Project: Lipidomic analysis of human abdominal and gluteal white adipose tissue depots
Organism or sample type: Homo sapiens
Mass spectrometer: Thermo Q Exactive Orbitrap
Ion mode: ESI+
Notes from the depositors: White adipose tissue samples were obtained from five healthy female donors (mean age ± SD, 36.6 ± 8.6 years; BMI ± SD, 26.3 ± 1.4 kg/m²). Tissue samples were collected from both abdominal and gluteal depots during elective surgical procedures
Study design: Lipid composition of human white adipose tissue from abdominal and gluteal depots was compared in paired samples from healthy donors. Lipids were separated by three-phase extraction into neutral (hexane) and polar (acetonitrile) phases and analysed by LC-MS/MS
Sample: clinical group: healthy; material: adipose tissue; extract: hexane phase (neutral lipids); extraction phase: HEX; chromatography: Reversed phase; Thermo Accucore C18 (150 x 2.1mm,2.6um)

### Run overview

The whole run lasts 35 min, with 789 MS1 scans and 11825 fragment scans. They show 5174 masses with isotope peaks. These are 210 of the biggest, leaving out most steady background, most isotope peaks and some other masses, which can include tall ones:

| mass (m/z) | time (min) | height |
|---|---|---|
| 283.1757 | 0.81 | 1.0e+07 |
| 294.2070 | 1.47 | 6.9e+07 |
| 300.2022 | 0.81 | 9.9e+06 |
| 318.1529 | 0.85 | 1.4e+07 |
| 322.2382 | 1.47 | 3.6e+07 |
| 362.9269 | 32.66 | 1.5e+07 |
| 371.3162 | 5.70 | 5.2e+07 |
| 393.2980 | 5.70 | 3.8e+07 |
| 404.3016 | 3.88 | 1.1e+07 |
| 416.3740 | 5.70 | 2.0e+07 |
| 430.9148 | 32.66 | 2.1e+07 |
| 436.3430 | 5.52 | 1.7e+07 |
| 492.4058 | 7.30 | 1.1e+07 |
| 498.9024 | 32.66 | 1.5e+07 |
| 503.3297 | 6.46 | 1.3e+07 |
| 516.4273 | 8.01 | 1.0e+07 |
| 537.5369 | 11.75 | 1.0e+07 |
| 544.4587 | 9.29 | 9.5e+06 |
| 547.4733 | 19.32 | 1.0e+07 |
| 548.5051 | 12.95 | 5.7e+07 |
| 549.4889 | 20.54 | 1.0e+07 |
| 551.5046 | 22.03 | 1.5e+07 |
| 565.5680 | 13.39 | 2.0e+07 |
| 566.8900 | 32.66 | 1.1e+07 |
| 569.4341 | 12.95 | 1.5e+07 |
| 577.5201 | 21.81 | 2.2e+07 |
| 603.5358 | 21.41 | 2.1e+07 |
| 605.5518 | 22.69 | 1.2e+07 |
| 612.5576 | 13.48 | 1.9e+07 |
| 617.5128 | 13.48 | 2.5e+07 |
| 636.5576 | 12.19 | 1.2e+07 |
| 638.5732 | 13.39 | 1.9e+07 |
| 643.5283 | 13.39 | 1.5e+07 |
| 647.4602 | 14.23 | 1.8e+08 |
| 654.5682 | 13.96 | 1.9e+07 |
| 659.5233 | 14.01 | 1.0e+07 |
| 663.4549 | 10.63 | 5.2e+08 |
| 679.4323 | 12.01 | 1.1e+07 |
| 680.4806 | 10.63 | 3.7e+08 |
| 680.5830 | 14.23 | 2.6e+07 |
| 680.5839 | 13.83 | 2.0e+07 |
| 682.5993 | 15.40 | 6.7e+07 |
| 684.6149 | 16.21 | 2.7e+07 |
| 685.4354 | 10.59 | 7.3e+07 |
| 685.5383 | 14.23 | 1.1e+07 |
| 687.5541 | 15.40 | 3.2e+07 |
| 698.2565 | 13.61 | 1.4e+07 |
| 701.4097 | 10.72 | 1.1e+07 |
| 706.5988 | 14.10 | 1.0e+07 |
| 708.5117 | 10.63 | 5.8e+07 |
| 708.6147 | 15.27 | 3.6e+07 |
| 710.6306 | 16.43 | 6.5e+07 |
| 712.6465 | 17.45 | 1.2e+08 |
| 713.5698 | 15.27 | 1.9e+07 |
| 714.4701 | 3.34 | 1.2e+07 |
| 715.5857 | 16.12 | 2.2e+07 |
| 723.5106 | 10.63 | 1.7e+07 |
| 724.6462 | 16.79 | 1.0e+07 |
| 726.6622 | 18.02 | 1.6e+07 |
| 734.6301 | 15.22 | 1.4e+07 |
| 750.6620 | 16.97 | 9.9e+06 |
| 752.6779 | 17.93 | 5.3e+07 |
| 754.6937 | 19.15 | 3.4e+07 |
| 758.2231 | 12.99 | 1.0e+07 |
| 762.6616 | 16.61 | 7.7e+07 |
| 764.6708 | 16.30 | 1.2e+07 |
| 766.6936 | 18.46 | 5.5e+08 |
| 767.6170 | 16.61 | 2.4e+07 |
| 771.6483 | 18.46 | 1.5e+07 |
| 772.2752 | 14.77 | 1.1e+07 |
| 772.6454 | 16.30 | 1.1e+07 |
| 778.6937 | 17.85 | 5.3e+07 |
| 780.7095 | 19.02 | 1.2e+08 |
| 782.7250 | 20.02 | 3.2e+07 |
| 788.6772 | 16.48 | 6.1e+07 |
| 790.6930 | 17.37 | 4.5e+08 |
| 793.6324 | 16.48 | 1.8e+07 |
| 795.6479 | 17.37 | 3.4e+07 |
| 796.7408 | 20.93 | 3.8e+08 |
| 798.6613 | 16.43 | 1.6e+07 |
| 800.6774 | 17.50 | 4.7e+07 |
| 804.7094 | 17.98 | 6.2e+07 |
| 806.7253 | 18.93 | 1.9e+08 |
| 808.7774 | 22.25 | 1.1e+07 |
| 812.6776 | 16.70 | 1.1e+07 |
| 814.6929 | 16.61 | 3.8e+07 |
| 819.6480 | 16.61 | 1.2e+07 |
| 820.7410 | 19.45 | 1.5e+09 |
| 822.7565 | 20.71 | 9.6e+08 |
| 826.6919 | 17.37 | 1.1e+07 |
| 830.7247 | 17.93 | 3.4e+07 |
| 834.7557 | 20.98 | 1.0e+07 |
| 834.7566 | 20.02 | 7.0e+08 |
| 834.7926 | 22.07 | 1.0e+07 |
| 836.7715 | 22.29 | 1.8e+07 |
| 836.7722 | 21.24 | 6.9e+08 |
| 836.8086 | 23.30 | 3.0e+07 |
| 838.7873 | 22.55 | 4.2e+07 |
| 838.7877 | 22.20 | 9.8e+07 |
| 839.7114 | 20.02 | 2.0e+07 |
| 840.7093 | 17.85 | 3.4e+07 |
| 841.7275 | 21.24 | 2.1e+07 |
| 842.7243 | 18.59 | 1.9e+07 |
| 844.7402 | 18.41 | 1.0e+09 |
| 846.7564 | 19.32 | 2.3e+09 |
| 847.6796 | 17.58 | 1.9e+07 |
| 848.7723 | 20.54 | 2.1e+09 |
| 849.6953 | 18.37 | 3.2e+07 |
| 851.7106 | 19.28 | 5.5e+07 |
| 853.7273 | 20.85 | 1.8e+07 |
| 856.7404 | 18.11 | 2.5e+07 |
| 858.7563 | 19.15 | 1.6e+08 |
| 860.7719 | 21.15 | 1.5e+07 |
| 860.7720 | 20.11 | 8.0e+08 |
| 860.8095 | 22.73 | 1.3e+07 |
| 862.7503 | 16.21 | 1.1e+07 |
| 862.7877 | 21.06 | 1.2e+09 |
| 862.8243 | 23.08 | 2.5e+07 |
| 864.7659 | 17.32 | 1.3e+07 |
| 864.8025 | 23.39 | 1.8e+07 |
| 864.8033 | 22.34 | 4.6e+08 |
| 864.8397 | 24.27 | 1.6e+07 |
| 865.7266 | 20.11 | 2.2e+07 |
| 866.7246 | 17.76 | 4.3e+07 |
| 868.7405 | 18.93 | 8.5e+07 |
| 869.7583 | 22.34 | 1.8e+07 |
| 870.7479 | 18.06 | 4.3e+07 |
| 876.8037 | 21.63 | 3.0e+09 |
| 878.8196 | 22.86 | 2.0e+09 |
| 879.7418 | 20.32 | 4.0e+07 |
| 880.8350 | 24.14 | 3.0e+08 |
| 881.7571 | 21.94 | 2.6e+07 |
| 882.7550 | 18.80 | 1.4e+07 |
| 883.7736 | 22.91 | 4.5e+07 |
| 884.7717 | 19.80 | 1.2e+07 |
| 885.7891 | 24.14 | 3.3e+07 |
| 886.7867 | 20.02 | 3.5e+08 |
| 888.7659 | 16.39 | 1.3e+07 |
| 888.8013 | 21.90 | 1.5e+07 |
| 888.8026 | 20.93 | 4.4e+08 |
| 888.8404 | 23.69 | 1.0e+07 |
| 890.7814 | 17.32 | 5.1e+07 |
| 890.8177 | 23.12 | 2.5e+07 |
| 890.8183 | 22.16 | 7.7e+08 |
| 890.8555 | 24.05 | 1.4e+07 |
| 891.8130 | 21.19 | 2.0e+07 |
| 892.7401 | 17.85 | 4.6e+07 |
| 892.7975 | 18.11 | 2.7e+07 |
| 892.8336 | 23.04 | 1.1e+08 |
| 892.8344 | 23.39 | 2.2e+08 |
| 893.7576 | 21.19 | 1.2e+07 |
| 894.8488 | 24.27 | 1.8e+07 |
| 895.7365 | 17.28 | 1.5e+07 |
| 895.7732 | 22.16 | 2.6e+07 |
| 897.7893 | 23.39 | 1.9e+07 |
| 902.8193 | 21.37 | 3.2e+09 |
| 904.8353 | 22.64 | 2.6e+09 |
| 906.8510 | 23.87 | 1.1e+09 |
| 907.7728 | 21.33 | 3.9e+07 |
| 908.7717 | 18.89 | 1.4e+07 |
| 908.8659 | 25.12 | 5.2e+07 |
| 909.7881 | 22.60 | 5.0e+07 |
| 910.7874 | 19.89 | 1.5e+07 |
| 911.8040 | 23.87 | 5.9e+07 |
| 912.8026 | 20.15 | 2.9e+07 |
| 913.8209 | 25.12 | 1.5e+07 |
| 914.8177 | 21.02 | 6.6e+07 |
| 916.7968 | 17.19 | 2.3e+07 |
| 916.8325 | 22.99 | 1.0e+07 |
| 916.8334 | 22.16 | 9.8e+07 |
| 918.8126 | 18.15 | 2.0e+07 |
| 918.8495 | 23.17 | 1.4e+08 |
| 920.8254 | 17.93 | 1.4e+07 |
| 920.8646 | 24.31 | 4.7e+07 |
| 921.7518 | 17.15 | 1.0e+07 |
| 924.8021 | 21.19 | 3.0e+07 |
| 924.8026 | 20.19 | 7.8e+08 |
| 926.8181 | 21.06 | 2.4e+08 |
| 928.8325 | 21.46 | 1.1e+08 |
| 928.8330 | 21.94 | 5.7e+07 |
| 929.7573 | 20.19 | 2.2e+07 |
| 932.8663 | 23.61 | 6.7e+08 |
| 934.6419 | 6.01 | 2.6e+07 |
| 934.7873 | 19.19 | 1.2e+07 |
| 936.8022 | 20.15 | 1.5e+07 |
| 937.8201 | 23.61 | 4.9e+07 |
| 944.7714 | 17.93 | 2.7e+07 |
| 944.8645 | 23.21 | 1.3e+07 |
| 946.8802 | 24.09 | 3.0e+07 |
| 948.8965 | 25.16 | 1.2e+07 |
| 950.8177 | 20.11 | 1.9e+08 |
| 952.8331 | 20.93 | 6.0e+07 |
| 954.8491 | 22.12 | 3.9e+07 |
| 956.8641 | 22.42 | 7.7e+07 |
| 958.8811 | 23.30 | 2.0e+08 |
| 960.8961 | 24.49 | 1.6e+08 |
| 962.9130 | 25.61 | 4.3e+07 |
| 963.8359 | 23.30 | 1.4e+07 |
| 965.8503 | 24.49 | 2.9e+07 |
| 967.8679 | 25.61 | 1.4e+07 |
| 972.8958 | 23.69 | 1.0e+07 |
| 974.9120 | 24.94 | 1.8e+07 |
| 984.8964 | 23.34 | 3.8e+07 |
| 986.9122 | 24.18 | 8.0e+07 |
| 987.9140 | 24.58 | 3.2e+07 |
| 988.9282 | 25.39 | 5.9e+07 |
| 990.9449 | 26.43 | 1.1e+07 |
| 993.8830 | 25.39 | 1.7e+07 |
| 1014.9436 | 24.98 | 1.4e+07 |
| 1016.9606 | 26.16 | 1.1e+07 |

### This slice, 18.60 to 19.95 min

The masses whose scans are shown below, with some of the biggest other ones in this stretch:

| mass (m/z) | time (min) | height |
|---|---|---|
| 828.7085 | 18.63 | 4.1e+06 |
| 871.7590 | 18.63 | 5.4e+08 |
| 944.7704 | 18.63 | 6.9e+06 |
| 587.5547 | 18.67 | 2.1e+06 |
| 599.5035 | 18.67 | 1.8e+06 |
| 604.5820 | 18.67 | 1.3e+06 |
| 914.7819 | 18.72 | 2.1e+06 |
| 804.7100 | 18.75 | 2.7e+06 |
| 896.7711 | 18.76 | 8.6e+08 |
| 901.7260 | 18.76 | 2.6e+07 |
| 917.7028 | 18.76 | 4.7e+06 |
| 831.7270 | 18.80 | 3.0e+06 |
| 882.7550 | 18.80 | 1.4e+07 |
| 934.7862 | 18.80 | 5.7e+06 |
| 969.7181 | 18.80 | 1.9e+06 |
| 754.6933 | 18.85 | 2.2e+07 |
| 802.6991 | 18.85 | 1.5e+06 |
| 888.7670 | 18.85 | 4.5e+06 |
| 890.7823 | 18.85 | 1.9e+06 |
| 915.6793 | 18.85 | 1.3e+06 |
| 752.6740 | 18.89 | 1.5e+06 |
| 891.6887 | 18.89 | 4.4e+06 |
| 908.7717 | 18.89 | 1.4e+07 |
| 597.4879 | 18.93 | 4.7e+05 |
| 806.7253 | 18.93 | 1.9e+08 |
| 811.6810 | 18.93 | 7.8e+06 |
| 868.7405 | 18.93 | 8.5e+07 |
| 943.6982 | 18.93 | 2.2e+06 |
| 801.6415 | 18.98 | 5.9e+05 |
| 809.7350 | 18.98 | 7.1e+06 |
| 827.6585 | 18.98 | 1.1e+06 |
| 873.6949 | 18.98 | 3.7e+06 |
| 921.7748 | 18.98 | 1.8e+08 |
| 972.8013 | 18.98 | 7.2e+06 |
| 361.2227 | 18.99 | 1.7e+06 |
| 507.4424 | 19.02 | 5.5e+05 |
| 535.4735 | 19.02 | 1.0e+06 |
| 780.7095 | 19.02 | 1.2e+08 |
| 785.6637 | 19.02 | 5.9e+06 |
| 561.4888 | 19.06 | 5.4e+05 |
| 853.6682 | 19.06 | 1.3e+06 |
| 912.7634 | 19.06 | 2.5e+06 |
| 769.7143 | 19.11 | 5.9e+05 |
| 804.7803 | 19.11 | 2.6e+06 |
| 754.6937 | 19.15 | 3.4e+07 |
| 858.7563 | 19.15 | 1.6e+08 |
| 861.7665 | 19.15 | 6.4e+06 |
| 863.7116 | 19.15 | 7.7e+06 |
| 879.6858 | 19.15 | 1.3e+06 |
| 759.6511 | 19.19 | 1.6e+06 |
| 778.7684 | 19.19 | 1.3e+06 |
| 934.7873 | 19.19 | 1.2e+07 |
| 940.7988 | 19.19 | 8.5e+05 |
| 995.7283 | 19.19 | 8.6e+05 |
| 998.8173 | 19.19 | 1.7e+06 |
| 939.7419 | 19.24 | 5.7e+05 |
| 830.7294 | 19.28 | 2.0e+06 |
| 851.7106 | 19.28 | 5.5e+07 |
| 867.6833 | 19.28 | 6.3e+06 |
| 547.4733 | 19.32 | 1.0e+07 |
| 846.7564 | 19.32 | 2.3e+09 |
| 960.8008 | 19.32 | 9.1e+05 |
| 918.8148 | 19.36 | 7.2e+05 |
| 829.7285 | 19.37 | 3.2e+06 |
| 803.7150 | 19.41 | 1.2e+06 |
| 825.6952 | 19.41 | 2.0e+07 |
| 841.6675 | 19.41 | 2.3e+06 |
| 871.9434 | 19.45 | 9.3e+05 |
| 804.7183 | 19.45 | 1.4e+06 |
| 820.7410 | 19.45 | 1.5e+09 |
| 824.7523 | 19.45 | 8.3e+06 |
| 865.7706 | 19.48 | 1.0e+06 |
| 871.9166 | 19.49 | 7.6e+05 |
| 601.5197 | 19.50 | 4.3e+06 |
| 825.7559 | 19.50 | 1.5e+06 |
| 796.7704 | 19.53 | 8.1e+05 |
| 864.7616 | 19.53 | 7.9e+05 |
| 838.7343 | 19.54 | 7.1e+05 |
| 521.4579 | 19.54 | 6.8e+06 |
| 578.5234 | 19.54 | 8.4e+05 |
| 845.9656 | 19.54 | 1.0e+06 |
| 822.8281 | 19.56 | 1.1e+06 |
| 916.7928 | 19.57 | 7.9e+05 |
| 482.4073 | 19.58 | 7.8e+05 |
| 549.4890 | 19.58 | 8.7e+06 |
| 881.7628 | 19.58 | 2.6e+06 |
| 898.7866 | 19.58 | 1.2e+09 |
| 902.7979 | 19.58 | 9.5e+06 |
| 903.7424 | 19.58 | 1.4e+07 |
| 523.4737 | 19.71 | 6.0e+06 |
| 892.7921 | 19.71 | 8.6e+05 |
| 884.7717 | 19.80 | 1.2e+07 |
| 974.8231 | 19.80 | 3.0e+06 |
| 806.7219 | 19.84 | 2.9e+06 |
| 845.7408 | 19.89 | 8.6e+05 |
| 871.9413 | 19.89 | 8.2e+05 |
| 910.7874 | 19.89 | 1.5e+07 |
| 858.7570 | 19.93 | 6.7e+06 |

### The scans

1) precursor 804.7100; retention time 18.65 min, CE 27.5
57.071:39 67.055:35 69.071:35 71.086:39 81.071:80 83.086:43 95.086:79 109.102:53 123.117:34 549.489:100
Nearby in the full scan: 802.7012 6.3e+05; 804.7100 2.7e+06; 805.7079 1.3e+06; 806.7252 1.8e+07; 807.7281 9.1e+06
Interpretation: C50H94NO6+; most likely C50H90O6 as [M+NH4]+. No structure assigned. Confidence 0.99. Class: Glycerolipids.
Annotated peaks: 57.071: C4H9+ | 67.055: C5H7+ | 69.071: C5H9+ | 71.086: C5H11+ | 81.071: C6H9+ | 83.086: C6H11+ | 95.086: C7H11+ | 109.102: C8H13+ | 549.489: C35H65O4+

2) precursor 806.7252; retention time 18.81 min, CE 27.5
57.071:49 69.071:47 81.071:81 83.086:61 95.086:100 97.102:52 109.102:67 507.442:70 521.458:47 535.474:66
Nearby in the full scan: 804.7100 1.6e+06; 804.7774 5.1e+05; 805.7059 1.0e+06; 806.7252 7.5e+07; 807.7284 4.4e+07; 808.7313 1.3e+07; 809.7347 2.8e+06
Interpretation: triacylglycerol; TG 47:2; C50H92O6; [M+NH4]+.
Annotated peaks: 57.071: C4H9+ | 69.071: C5H9+ | 81.071: C6H9+ | 83.086: C6H11+ | 95.086: C7H11+ | 97.102: C7H13+ | 109.102: C8H13+ | 507.442: C32H59O4+ | 521.458: C33H61O4+ | 535.474: C34H63O4+

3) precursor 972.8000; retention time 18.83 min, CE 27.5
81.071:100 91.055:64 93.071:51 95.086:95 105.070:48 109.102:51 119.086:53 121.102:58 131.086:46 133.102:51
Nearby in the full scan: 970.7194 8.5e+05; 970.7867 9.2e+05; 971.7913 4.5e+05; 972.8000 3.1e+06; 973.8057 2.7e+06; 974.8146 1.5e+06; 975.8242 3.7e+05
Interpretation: Ion formula probably C63H106NO6+.
Annotated peaks: 81.071: C6H9+ | 91.055: C7H7+ | 93.071: C7H9+ | 95.086: C7H11+ | 105.070: C8H9+ | 109.102: C8H13+ | 119.086: C9H11+ | 131.086: C10H11+ | 133.102: C10H13+

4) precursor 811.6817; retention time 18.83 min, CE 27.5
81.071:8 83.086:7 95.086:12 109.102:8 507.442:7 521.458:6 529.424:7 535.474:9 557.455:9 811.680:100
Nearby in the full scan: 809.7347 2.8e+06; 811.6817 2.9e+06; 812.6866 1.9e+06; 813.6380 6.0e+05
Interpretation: Comes out with scan 2, and the two masses fit one molecule, C50H92O6, as [M+NH4]+ there and [M+Na]+ here. So this ion is probably C50H92NaO6+.
Annotated peaks: 81.071: C6H9+ | 83.086: C6H11+ | 95.086: C7H11+ | 109.102: C8H13+ | 529.424: C32H58NaO4+ | 557.455: C34H62NaO4+ | 811.680: C50H92NaO6+ (precursor)

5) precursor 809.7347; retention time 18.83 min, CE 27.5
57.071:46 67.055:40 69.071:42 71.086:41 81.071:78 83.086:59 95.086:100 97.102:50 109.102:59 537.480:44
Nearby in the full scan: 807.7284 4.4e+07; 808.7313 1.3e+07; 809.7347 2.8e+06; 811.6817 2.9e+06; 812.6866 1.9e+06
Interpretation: Composition C49H97N2O6+; not identified further. This ion alone may not settle the call. Confidence 0.97.
Annotated peaks: 57.071: C4H9+ | 67.055: C5H7+ | 69.071: C5H9+ | 71.086: C5H11+ | 81.071: C6H9+ | 83.086: C6H11+ | 95.086: C7H11+ | 97.102: C7H13+ | 109.102: C8H13+

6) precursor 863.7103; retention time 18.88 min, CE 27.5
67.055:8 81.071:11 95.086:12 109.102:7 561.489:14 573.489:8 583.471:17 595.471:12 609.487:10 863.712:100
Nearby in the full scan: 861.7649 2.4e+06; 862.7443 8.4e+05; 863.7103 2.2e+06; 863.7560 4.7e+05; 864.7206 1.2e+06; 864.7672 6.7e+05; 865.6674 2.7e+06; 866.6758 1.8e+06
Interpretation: C54H96NaO6+; most likely C54H96O6 as [M+Na]+. No structure assigned. Confidence 0.93. Class: Glycerolipids.
Annotated peaks: 67.055: C5H7+ | 81.071: C6H9+ | 95.086: C7H11+ | 109.102: C8H13+ | 583.471: C36H64NaO4+ | 595.471: C37H64NaO4+ | 609.487: C38H66NaO4+ | 863.712: C54H96NaO6+ (precursor)

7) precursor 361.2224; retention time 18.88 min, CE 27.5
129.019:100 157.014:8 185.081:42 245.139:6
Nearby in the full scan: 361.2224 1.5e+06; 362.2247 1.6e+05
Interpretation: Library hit: Tributyl citrate; C18H32O7; [M+H]+; CCCCOC(=O)CC(O)(CC(=O)OCCCC)C(=O)OCCCC.
Annotated peaks: 129.019: C5H5O4+ | 157.014: C6H5O5+ | 185.081: C9H13O4+

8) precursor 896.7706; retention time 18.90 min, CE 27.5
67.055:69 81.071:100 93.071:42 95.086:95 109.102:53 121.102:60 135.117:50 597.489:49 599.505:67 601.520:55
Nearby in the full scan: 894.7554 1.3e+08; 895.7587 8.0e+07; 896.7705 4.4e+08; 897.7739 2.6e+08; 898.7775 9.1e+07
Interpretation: Level 3: TG 54:6 | C57H98O6 | [M+NH4]+.
Annotated peaks: 67.055: C5H7+ | 81.071: C6H9+ | 93.071: C7H9+ | 95.086: C7H11+ | 109.102: C8H13+ | 597.489: C39H65O4+ | 599.505: C39H67O4+ | 601.520: C39H69O4+

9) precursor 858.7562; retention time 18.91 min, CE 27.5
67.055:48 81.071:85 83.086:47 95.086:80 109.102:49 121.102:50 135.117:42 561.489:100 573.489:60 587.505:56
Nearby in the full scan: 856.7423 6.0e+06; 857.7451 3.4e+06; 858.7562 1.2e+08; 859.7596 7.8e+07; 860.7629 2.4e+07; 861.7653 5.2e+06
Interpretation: Appears at about the same time as scan 6, and the two masses fit one molecule, C54H96O6, as [M+Na]+ there and [M+NH4]+ here. [M+NH4]+ of TG 51:4, C54H96O6 (rule-based lipid annotation).
Annotated peaks: 67.055: C5H7+ | 81.071: C6H9+ | 83.086: C6H11+ | 95.086: C7H11+ | 109.102: C8H13+ | 561.489: C36H65O4+ | 573.489: C37H65O4+ | 587.505: C38H67O4+

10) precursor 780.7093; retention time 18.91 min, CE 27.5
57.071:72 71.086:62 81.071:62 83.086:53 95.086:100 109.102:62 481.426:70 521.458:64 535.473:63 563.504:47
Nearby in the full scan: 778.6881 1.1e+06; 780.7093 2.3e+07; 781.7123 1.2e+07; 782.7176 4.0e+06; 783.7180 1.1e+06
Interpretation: Level 3: TG 45:1 | C48H90O6 | [M+NH4]+.
Annotated peaks: 57.071: C4H9+ | 71.086: C5H11+ | 81.071: C6H9+ | 83.086: C6H11+ | 95.086: C7H11+ | 109.102: C8H13+ | 481.426: C30H57O4+ | 521.458: C33H61O4+ | 535.473: C34H63O4+ | 563.504: C36H67O4+

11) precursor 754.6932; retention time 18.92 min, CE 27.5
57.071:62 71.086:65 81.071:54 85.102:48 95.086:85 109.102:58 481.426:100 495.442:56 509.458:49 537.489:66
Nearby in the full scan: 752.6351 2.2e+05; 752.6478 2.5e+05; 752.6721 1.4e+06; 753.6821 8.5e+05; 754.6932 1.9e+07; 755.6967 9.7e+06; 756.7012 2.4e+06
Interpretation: [M+NH4]+ of TG 43:0, C46H88O6 (rule-based lipid annotation).
Annotated peaks: 57.071: C4H9+ | 71.086: C5H11+ | 81.071: C6H9+ | 85.102: C6H13+ | 95.086: C7H11+ | 109.102: C8H13+ | 481.426: C30H57O4+ | 495.442: C31H59O4+ | 509.458: C32H61O4+ | 537.489: C34H65O4+

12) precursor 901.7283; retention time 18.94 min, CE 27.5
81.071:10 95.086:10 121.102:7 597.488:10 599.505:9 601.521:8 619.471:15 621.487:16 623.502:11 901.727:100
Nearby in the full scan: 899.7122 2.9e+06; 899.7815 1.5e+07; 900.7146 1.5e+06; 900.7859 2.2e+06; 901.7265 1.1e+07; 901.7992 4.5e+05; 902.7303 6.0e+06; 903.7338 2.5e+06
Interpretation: Appears at about the same time as scan 8, and together they fit one molecule, C57H98O6, as [M+NH4]+ there and [M+Na]+ here. The ion is then C57H98NaO6+.
Annotated peaks: 81.071: C6H9+ | 95.086: C7H11+ | 597.488: C37H66NaO4+ | 619.471: C39H64NaO4+ | 621.487: C39H66NaO4+ | 623.502: C39H68NaO4+ | 901.727: C57H98NaO6+ (precursor)

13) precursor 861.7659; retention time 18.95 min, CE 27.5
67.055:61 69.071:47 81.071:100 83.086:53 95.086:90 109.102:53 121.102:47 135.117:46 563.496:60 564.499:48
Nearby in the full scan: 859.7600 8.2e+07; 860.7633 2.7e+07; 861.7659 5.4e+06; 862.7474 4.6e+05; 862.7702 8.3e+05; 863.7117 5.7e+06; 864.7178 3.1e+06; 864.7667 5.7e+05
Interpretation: Composition C53H101N2O6+; not identified further. This ion alone may not settle the call. Confidence 0.98.
Annotated peaks: 67.055: C5H7+ | 69.071: C5H9+ | 81.071: C6H9+ | 83.086: C6H11+ | 95.086: C7H11+ | 109.102: C8H13+

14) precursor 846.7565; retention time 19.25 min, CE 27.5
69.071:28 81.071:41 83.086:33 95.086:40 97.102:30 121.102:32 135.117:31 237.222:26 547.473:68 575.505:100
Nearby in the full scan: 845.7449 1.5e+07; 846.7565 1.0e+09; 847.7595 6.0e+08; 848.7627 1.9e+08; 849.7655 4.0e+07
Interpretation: Lipid: TG 50:3 (C53H96O6, [M+NH4]+).
Annotated peaks: 69.071: C5H9+ | 81.071: C6H9+ | 83.086: C6H11+ | 95.086: C7H11+ | 97.102: C7H13+ | 237.222: C16H29O+ | 547.473: C35H63O4+ | 575.505: C37H67O4+

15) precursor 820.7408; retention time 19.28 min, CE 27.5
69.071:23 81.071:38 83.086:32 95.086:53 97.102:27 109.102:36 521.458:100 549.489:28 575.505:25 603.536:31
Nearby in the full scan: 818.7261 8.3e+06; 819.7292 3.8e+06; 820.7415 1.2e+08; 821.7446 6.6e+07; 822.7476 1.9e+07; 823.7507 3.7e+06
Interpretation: triacylglycerol; TG 48:2; C51H94O6; [M+NH4]+. Only the total of carbons and double bonds is known.
Annotated peaks: 69.071: C5H9+ | 81.071: C6H9+ | 83.086: C6H11+ | 95.086: C7H11+ | 97.102: C7H13+ | 109.102: C8H13+ | 521.458: C33H61O4+ | 549.489: C35H65O4+ | 575.505: C37H67O4+ | 603.536: C39H71O4+

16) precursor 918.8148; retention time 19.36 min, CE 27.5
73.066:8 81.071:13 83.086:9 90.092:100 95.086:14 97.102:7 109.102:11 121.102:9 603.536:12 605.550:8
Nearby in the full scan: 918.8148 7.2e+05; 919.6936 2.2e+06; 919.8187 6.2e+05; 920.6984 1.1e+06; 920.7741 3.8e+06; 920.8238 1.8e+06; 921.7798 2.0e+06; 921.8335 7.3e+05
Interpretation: Ion formula probably C57H108NO7+. The call may need more than this one scan. Confidence 0.64.
Annotated peaks: 73.066: C4H9O+ | 81.071: C6H9+ | 83.086: C6H11+ | 95.086: C7H11+ | 97.102: C7H13+ | 109.102: C8H13+ | 603.536: C39H71O4+

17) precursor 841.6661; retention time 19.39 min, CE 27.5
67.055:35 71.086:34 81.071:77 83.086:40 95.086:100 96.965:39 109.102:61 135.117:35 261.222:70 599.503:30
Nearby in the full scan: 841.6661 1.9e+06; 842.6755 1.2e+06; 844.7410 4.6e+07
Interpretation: Appears at about the same time as scan 15, and together they fit one molecule, C51H94O6, as [M+NH4]+ there and [M+K]+ here. The ion is then C51H94KO6+.
Annotated peaks: 67.055: C5H7+ | 71.086: C5H11+ | 81.071: C6H9+ | 83.086: C6H11+ | 95.086: C7H11+ | 109.102: C8H13+ | 261.222: C18H29O+

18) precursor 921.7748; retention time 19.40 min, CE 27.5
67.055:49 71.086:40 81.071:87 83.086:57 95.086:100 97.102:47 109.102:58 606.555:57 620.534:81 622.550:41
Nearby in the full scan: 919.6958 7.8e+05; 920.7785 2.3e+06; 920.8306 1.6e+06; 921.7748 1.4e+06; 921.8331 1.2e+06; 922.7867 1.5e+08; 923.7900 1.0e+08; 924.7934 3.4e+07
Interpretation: Composition C59H102NO6+; not identified further. Confidence 0.96. Class: Glycerolipids. The selected precursor is its M+1 isotope peak.

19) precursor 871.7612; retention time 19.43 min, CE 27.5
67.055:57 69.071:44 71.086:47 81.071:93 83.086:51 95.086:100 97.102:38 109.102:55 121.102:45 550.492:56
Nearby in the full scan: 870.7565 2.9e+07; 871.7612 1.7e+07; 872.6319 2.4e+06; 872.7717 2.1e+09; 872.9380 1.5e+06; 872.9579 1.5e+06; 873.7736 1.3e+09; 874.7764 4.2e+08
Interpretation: Ion formula probably C55H100NO6+.

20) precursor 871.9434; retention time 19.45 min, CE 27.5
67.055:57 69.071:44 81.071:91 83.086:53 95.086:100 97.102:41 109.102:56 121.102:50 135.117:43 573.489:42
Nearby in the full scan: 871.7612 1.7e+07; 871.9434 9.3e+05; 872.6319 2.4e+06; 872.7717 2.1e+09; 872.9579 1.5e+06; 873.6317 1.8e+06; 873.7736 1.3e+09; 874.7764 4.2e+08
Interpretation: Small ions: 109.102 C8H13+, 97.102 C7H13+, 95.086 C7H11+, 83.086 C6H11+, 81.071 C6H9+, 69.071 C5H9+, 67.055 C5H7+. Formula: undetermined. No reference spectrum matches. The spectrum may be mixed.

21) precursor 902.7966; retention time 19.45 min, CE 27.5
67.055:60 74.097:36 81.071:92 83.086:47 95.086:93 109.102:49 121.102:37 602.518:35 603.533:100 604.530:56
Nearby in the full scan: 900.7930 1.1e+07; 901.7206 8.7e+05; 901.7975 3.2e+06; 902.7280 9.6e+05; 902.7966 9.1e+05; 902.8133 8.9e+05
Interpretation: Small ions: 109.102 C8H13+, 95.086 C7H11+, 83.086 C6H11+, 81.071 C6H9+, 74.097 C4H12N+, 67.055 C5H7+. Formula: undetermined. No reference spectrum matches. The spectrum may be mixed.

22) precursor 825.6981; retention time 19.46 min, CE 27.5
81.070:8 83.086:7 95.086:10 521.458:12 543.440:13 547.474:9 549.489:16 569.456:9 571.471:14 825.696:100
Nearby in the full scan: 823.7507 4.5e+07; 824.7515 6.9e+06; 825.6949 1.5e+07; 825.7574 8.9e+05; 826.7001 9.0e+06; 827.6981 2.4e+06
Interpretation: Appears at about the same time as scan 15, and the two masses fit one molecule, C51H94O6, as [M+NH4]+ there and [M+Na]+ here. That would make the ion C51H94NaO6+.
Annotated peaks: 81.070: C6H9+ | 83.086: C6H11+ | 95.086: C7H11+ | 543.440: C33H60NaO4+ | 569.456: C35H62NaO4+ | 571.471: C35H64NaO4+ | 825.696: C51H94NaO6+ (precursor)

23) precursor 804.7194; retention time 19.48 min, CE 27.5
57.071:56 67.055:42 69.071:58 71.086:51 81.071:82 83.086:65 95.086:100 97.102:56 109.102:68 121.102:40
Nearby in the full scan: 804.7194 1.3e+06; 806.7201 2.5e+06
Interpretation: Ion formula probably C51H95O6+.

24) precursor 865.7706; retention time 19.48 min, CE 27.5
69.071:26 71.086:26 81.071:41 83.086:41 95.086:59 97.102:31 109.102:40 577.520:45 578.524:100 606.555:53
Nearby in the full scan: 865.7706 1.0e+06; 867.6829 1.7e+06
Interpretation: Small ions: 109.102 C8H13+, 97.102 C7H13+, 95.086 C7H11+, 83.086 C6H11+, 81.071 C6H9+, 71.086 C5H11+, 69.071 C5H9+. Formula: undetermined. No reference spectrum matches.

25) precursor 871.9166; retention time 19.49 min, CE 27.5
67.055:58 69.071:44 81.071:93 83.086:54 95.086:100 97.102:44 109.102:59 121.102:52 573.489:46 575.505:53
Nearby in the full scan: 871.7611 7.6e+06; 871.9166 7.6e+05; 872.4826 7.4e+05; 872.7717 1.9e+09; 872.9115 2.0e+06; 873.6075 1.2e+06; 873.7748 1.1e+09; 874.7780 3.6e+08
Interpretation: Small ions: 109.102 C8H13+, 97.102 C7H13+, 95.086 C7H11+, 83.086 C6H11+, 81.071 C6H9+, 69.071 C5H9+, 67.055 C5H7+. Formula: undetermined. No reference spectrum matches. The spectrum may be mixed.

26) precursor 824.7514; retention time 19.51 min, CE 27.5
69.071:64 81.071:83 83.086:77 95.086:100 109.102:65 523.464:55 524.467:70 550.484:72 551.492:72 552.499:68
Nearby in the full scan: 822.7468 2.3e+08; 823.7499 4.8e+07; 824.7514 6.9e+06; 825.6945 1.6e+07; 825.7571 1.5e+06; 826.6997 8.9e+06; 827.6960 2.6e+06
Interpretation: Small ions: 109.102 C8H13+, 95.086 C7H11+, 83.086 C6H11+, 81.071 C6H9+, 69.071 C5H9+. Formula: undetermined. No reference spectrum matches.

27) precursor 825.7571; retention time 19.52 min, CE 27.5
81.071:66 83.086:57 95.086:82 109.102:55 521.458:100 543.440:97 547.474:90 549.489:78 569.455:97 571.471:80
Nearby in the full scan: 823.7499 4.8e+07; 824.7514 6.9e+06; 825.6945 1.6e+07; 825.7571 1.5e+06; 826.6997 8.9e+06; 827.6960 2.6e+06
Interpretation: Small ions: 109.102 C8H13+, 95.086 C7H11+, 83.086 C6H11+, 81.071 C6H9+. Formula: undetermined. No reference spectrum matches. The spectrum may be mixed.

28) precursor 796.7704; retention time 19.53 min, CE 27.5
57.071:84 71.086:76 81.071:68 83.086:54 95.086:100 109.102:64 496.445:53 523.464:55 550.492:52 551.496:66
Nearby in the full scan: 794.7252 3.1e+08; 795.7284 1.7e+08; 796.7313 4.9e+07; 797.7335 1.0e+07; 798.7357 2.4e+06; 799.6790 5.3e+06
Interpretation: Small ions: 109.102 C8H13+, 95.086 C7H11+, 83.086 C6H11+, 81.071 C6H9+, 71.086 C5H11+. Formula: undetermined. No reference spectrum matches. The spectrum may be mixed.

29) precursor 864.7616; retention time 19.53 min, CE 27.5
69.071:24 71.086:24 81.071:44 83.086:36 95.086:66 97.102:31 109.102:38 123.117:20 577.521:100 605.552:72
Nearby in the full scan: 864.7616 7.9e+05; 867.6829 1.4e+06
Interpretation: Small ions: 109.102 C8H13+, 97.102 C7H13+, 95.086 C7H11+, 83.086 C6H11+, 81.071 C6H9+, 71.086 C5H11+, 69.071 C5H9+. Formula: undetermined. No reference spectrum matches.

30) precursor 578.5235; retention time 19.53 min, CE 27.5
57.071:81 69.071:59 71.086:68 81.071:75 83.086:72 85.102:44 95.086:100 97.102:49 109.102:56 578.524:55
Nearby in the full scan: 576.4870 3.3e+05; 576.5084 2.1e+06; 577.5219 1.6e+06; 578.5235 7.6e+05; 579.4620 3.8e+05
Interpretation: Ion formula probably C37H69O4+.

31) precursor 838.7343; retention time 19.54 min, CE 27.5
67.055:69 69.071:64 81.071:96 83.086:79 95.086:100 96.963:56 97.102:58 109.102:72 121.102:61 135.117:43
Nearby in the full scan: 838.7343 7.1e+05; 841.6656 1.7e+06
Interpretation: Small ions: 109.102 C8H13+, 97.102 C7H13+, 95.086 C7H11+, 83.086 C6H11+, 81.071 C6H9+, 69.071 C5H9+, 67.055 C5H7+. Formula: undetermined. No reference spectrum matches.

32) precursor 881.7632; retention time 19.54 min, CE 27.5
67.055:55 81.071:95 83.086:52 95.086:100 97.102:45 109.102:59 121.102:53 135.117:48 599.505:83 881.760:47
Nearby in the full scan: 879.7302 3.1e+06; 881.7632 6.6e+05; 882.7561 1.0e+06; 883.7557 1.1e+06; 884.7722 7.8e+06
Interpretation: Ion formula probably C57H101O6+.
Annotated peaks: 67.055: C5H7+ | 81.071: C6H9+ | 83.086: C6H11+ | 95.086: C7H11+ | 97.102: C7H13+ | 109.102: C8H13+ | 599.505: C39H67O4+ | 881.760: C57H101O6+ (precursor)

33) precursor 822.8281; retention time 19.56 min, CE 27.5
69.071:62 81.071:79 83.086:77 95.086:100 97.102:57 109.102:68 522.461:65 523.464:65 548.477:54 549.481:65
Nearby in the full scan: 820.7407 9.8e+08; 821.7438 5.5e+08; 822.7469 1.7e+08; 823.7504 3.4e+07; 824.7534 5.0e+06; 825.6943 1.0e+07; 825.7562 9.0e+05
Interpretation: Small ions: 109.102 C8H13+, 97.102 C7H13+, 95.086 C7H11+, 83.086 C6H11+, 81.071 C6H9+, 69.071 C5H9+. Formula: undetermined. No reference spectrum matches. The spectrum may be mixed.

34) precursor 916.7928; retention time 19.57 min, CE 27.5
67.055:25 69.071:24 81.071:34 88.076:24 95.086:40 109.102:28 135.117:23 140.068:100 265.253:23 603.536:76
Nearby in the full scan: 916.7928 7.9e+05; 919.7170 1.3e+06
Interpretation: Ion formula probably C55H107NNaO7+. This ion alone may not settle the call. Confidence 0.72.
Annotated peaks: 67.055: C5H7+ | 69.071: C5H9+ | 81.071: C6H9+ | 88.076: C4H10NO+ | 95.086: C7H11+ | 109.102: C8H13+ | 140.068: C5H11NNaO2+ | 265.253: C18H33O+

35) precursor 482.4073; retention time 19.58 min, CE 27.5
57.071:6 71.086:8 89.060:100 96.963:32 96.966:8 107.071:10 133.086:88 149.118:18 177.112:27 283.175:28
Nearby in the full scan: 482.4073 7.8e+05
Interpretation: C25H56NO7+; most likely C25H52O7 as [M+NH4]+. No structure assigned. Confidence 0.88.
Structure candidates for C25H52O7 [M+NH4]+, most likely first: CCCCCCCCCCCCCOCCOCCOCCOCCOCCOCCO 0.15 | CCCCCCCCCCCC(C)OCCOCCOCCOCCOCCOCCO (in silico) 0.06 | none of these 0.79
Annotated peaks: 57.071: C4H9+ | 71.086: C5H11+ | 107.071: C4H11O3+

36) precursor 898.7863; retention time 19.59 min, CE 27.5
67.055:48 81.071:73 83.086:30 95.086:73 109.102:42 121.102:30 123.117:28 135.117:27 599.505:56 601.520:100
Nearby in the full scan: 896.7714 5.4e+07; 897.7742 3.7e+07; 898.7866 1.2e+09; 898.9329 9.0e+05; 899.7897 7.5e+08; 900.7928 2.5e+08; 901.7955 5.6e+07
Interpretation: Elutes with scan 32, and the two masses fit one molecule, C57H100O6, as [M+H]+ there and [M+NH4]+ here. triacylglycerol; TG 54:5; C57H100O6; [M+NH4]+.
Annotated peaks: 67.055: C5H7+ | 81.071: C6H9+ | 83.086: C6H11+ | 95.086: C7H11+ | 109.102: C8H13+ | 599.505: C39H67O4+ | 601.520: C39H69O4+

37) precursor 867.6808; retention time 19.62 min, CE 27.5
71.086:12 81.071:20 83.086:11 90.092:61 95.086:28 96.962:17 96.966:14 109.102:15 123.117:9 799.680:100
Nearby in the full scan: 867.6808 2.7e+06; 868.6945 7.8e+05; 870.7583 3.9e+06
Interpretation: This mass peaks at the same time as that of scan 14, and the two masses fit one molecule, C53H96O6, as [M+NH4]+ there and [M+K]+ here. Going by this scan only: Small ions: 109.102 C8H13+, 95.086 C7H11+, 90.092 C4H12NO+, 83.086 C6H11+, 81.071 C6H9+, 71.086 C5H11+. Formula: undetermined. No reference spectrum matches.

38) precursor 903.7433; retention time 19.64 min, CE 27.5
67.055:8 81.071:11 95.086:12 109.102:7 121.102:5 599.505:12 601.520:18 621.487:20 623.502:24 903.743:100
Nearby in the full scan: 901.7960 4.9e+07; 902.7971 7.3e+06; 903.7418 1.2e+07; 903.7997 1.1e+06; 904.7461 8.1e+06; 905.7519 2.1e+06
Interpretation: Elutes with scan 36, and together they fit one molecule, C57H100O6, as [M+NH4]+ there and [M+Na]+ here. So this ion is probably C57H100NaO6+.
Annotated peaks: 67.055: C5H7+ | 81.071: C6H9+ | 95.086: C7H11+ | 109.102: C8H13+ | 621.487: C39H66NaO4+ | 623.502: C39H68NaO4+ | 903.743: C57H100NaO6+ (precursor)

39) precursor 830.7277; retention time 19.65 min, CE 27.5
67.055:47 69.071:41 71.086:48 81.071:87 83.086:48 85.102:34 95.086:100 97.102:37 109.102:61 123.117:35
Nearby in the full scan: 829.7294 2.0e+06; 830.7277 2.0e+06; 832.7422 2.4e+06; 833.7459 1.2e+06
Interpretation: Small ions: 109.102 C8H13+, 97.102 C7H13+, 95.086 C7H11+, 85.102 C6H13+, 83.086 C6H11+, 81.071 C6H9+, 71.086 C5H11+, 69.071 C5H9+, 67.055 C5H7+. Formula: undetermined. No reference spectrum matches. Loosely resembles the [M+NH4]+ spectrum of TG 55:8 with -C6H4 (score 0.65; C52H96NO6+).

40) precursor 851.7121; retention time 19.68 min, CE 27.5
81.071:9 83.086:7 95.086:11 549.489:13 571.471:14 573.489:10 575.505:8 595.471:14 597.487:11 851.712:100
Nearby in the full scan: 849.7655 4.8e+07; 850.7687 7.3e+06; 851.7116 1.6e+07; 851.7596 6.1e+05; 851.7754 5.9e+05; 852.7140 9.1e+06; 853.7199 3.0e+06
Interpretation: This mass peaks at the same time as that of scan 14, and the two masses fit one molecule, C53H96O6, as [M+NH4]+ there and [M+Na]+ here. That would make the ion C53H96NaO6+.
Annotated peaks: 81.071: C6H9+ | 83.086: C6H11+ | 95.086: C7H11+ | 571.471: C35H64NaO4+ | 595.471: C37H64NaO4+ | 597.487: C37H66NaO4+ | 851.712: C53H96NaO6+ (precursor)

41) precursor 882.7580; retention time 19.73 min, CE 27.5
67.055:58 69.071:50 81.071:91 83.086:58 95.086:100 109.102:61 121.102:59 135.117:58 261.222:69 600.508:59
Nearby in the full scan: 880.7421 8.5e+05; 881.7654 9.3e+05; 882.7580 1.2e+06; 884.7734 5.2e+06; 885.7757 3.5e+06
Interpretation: C56H100NO6+; most likely C56H96O6 as [M+NH4]+. No structure assigned. Confidence 0.80. Class: Glycerolipids.
Annotated peaks: 67.055: C5H7+ | 69.071: C5H9+ | 81.071: C6H9+ | 83.086: C6H11+ | 95.086: C7H11+ | 109.102: C8H13+ | 261.222: C18H29O+

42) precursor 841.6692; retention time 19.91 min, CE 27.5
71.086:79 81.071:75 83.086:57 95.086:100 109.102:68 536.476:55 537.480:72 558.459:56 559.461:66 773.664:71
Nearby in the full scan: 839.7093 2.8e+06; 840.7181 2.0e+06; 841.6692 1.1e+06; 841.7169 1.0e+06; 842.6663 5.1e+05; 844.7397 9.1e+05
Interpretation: This mass peaks at the same time as that of scan 15, and together they fit one molecule, C51H94O6, as [M+NH4]+ there and [M+K]+ here. The ion is then C51H94KO6+.
Annotated peaks: 71.086: C5H11+ | 81.071: C6H9+ | 83.086: C6H11+ | 95.086: C7H11+ | 109.102: C8H13+ | 536.476: C36H65K+• | 537.480: C36H66K+

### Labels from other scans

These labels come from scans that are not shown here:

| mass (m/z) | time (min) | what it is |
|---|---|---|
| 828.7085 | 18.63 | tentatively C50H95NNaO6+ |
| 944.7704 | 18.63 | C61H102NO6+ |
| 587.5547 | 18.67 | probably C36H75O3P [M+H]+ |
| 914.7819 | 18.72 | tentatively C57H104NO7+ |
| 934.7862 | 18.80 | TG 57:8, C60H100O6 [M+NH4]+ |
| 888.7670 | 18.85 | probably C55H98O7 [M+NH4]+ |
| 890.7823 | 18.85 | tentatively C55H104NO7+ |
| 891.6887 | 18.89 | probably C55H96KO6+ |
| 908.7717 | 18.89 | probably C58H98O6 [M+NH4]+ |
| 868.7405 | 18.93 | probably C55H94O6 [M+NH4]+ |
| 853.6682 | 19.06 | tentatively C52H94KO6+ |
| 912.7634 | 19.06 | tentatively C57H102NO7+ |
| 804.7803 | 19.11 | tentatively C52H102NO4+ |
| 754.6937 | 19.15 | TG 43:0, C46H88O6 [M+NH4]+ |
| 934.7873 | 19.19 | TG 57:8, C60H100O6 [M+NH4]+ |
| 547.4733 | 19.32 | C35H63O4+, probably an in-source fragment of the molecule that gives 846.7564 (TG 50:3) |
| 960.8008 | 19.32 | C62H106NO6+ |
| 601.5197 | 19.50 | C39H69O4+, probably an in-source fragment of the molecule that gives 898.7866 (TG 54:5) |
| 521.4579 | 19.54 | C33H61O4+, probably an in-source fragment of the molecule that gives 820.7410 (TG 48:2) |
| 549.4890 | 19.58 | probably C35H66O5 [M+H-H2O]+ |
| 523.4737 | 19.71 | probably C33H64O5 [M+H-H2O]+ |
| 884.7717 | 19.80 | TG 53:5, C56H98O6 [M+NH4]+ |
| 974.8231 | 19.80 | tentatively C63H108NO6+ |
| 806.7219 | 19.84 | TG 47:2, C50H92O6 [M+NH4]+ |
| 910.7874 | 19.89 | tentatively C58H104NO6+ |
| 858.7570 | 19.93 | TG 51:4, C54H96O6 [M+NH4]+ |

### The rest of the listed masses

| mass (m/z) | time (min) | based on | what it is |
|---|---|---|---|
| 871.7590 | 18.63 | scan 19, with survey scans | probably an isotope peak of 870.7558 |
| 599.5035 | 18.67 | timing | probably an in-source fragment of the molecule that gives 896.7711 (TG 54:6) |
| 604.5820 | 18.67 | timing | probably [M+NH4]+ of the molecule that gives 587.5547 (C36H75O3P) |
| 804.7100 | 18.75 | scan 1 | probably C50H90O6 [M+NH4]+ |
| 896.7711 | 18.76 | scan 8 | TG 54:6, C57H98O6 [M+NH4]+ |
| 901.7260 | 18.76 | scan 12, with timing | probably [M+Na]+ of the molecule that gives 896.7711 (TG 54:6) |
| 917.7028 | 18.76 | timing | probably [M+K]+ of the molecule that gives 896.7711 (TG 54:6) |
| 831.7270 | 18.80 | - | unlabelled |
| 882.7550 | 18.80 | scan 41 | probably C56H96O6 [M+NH4]+ |
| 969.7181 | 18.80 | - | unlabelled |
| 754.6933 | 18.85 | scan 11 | TG 43:0, C46H88O6 [M+NH4]+ |
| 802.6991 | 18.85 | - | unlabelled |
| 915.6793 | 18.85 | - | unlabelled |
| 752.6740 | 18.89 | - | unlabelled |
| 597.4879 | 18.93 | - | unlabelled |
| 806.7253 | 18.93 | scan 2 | TG 47:2, C50H92O6 [M+NH4]+ |
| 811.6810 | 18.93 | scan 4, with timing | probably [M+Na]+ of the molecule that gives 806.7253 (TG 47:2) |
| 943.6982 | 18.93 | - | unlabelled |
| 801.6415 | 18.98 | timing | probably [M+K]+ of the molecule that gives 780.7095 (TG 45:1) |
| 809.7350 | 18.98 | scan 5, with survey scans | probably an isotope peak of 806.7253, and not the ion that its scan alone suggests |
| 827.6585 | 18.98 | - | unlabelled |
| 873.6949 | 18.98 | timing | probably [M+Na]+ of the molecule that gives 868.7405 (C55H94O6) |
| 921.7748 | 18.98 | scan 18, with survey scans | probably an isotope peak of 920.7714 |
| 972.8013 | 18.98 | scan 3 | tentatively C63H106NO6+ |
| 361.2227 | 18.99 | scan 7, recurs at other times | putatively Tributyl citrate, C18H32O7 [M+H]+, usually a lab contaminant (perhaps background, or a peak's tail) |
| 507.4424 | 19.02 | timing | probably an in-source fragment of the molecule that gives 806.7253 (TG 47:2) |
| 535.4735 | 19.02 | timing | probably an in-source fragment of the molecule that gives 806.7253 (TG 47:2) |
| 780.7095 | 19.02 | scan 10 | TG 45:1, C48H90O6 [M+NH4]+ |
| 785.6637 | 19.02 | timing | probably [M+Na]+ of the molecule that gives 780.7095 (TG 45:1) |
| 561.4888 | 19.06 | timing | probably an in-source fragment of the molecule that gives 858.7563 (TG 51:4) |
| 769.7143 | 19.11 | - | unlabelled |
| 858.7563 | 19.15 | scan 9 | TG 51:4, C54H96O6 [M+NH4]+ |
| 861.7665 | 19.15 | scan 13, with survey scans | probably an isotope peak of 858.7563, and not the ion that its scan alone suggests |
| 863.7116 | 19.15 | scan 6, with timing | probably [M+Na]+ of the molecule that gives 858.7563 (TG 51:4) |
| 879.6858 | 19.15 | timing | probably [M+K]+ of the molecule that gives 858.7563 (TG 51:4) |
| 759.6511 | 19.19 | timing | probably [M+Na]+ of the molecule that gives 754.6937 (TG 43:0) |
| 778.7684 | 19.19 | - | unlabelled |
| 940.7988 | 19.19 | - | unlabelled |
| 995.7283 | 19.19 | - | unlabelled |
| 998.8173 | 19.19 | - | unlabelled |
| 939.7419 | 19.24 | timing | probably [M+Na]+ of the molecule that gives 934.7873 (TG 57:8) |
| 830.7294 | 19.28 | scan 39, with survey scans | probably an isotope peak of 829.7285 |
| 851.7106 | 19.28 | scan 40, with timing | probably [M+Na]+ of the molecule that gives 846.7564 (TG 50:3) |
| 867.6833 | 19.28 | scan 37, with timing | probably [M+K]+ of the molecule that gives 846.7564 (TG 50:3) |
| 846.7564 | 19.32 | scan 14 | TG 50:3, C53H96O6 [M+NH4]+ |
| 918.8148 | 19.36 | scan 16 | tentatively C57H108NO7+ |
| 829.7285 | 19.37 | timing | probably [M+H]+ of the molecule that gives 846.7564 (TG 50:3) |
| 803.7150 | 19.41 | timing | probably [M+H]+ of the molecule that gives 820.7410 (TG 48:2) |
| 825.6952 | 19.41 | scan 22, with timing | probably [M+Na]+ of the molecule that gives 820.7410 (TG 48:2) |
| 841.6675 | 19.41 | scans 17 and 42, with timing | probably [M+K]+ of the molecule that gives 820.7410 (TG 48:2) |
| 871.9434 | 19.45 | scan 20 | unlabelled |
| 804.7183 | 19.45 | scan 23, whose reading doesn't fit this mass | unlabelled |
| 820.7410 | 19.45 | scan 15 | TG 48:2, C51H94O6 [M+NH4]+ |
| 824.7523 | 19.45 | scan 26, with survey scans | probably an isotope peak of 820.7410 |
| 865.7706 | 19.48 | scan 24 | unlabelled |
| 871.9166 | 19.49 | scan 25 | unlabelled |
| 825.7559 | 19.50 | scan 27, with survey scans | probably an isotope peak of 820.7410 |
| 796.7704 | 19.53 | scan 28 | unlabelled |
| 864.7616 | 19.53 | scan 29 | unlabelled |
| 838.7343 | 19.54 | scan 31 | unlabelled |
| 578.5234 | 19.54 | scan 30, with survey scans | probably an isotope peak of 577.5209 |
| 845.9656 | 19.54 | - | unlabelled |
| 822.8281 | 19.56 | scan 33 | unlabelled |
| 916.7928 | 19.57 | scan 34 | tentatively C55H107NNaO7+ |
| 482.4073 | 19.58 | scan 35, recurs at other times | probably C25H52O7 [M+NH4]+ (perhaps background, or a peak's tail) |
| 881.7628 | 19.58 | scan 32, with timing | probably [M+H]+ of the molecule that gives 898.7866 (TG 54:5) |
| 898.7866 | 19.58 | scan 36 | TG 54:5, C57H100O6 [M+NH4]+ |
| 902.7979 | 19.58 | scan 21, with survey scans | probably an isotope peak of 898.7866 |
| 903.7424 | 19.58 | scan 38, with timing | probably [M+Na]+ of the molecule that gives 898.7866 (TG 54:5) |
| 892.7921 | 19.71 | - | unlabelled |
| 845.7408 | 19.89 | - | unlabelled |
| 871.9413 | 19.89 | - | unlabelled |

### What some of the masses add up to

- At 18.67 min, 2 masses probably come from one molecule, C36H75O3P: 587.5547 [M+H]+ and 604.5820 [M+NH4]+.
- At 18.76 min, 4 masses probably come from one molecule, TG 54:6 (C57H98O6): 896.7711 [M+NH4]+, 901.7260 [M+Na]+, 917.7028 [M+K]+ and 599.5035 fragment.
- At 18.93 min, 4 masses probably come from one molecule, TG 47:2 (C50H92O6): 806.7253 [M+NH4]+, 811.6810 [M+Na]+, 507.4424 fragment and 535.4735 fragment.
- At 18.93 min, 2 masses probably come from one molecule, C55H94O6: 868.7405 [M+NH4]+ and 873.6949 [M+Na]+.
- At 19.02 min, 3 masses probably come from one molecule, TG 45:1 (C48H90O6): 780.7095 [M+NH4]+, 785.6637 [M+Na]+ and 801.6415 [M+K]+.
- At 19.15 min, 4 masses probably come from one molecule, TG 51:4 (C54H96O6): 858.7563 [M+NH4]+, 863.7116 [M+Na]+, 879.6858 [M+K]+ and 561.4888 fragment.
- At 19.15 min, 2 masses probably come from one molecule, TG 43:0 (C46H88O6): 754.6937 [M+NH4]+ and 759.6511 [M+Na]+.
- At 19.19 min, 2 masses probably come from one molecule, TG 57:8 (C60H100O6): 934.7873 [M+NH4]+ and 939.7419 [M+Na]+.
- At 19.32 min, 5 masses probably come from one molecule, TG 50:3 (C53H96O6): 846.7564 [M+NH4]+, 829.7285 [M+H]+, 851.7106 [M+Na]+, 867.6833 [M+K]+ and 547.4733 fragment.
- At 19.45 min, 5 masses probably come from one molecule, TG 48:2 (C51H94O6): 820.7410 [M+NH4]+, 803.7150 [M+H]+, 825.6952 [M+Na]+, 841.6675 [M+K]+ and 521.4579 fragment.
- At 19.58 min, 4 masses probably come from one molecule, TG 54:5 (C57H100O6): 898.7866 [M+NH4]+, 881.7628 [M+H]+, 903.7424 [M+Na]+ and 601.5197 fragment.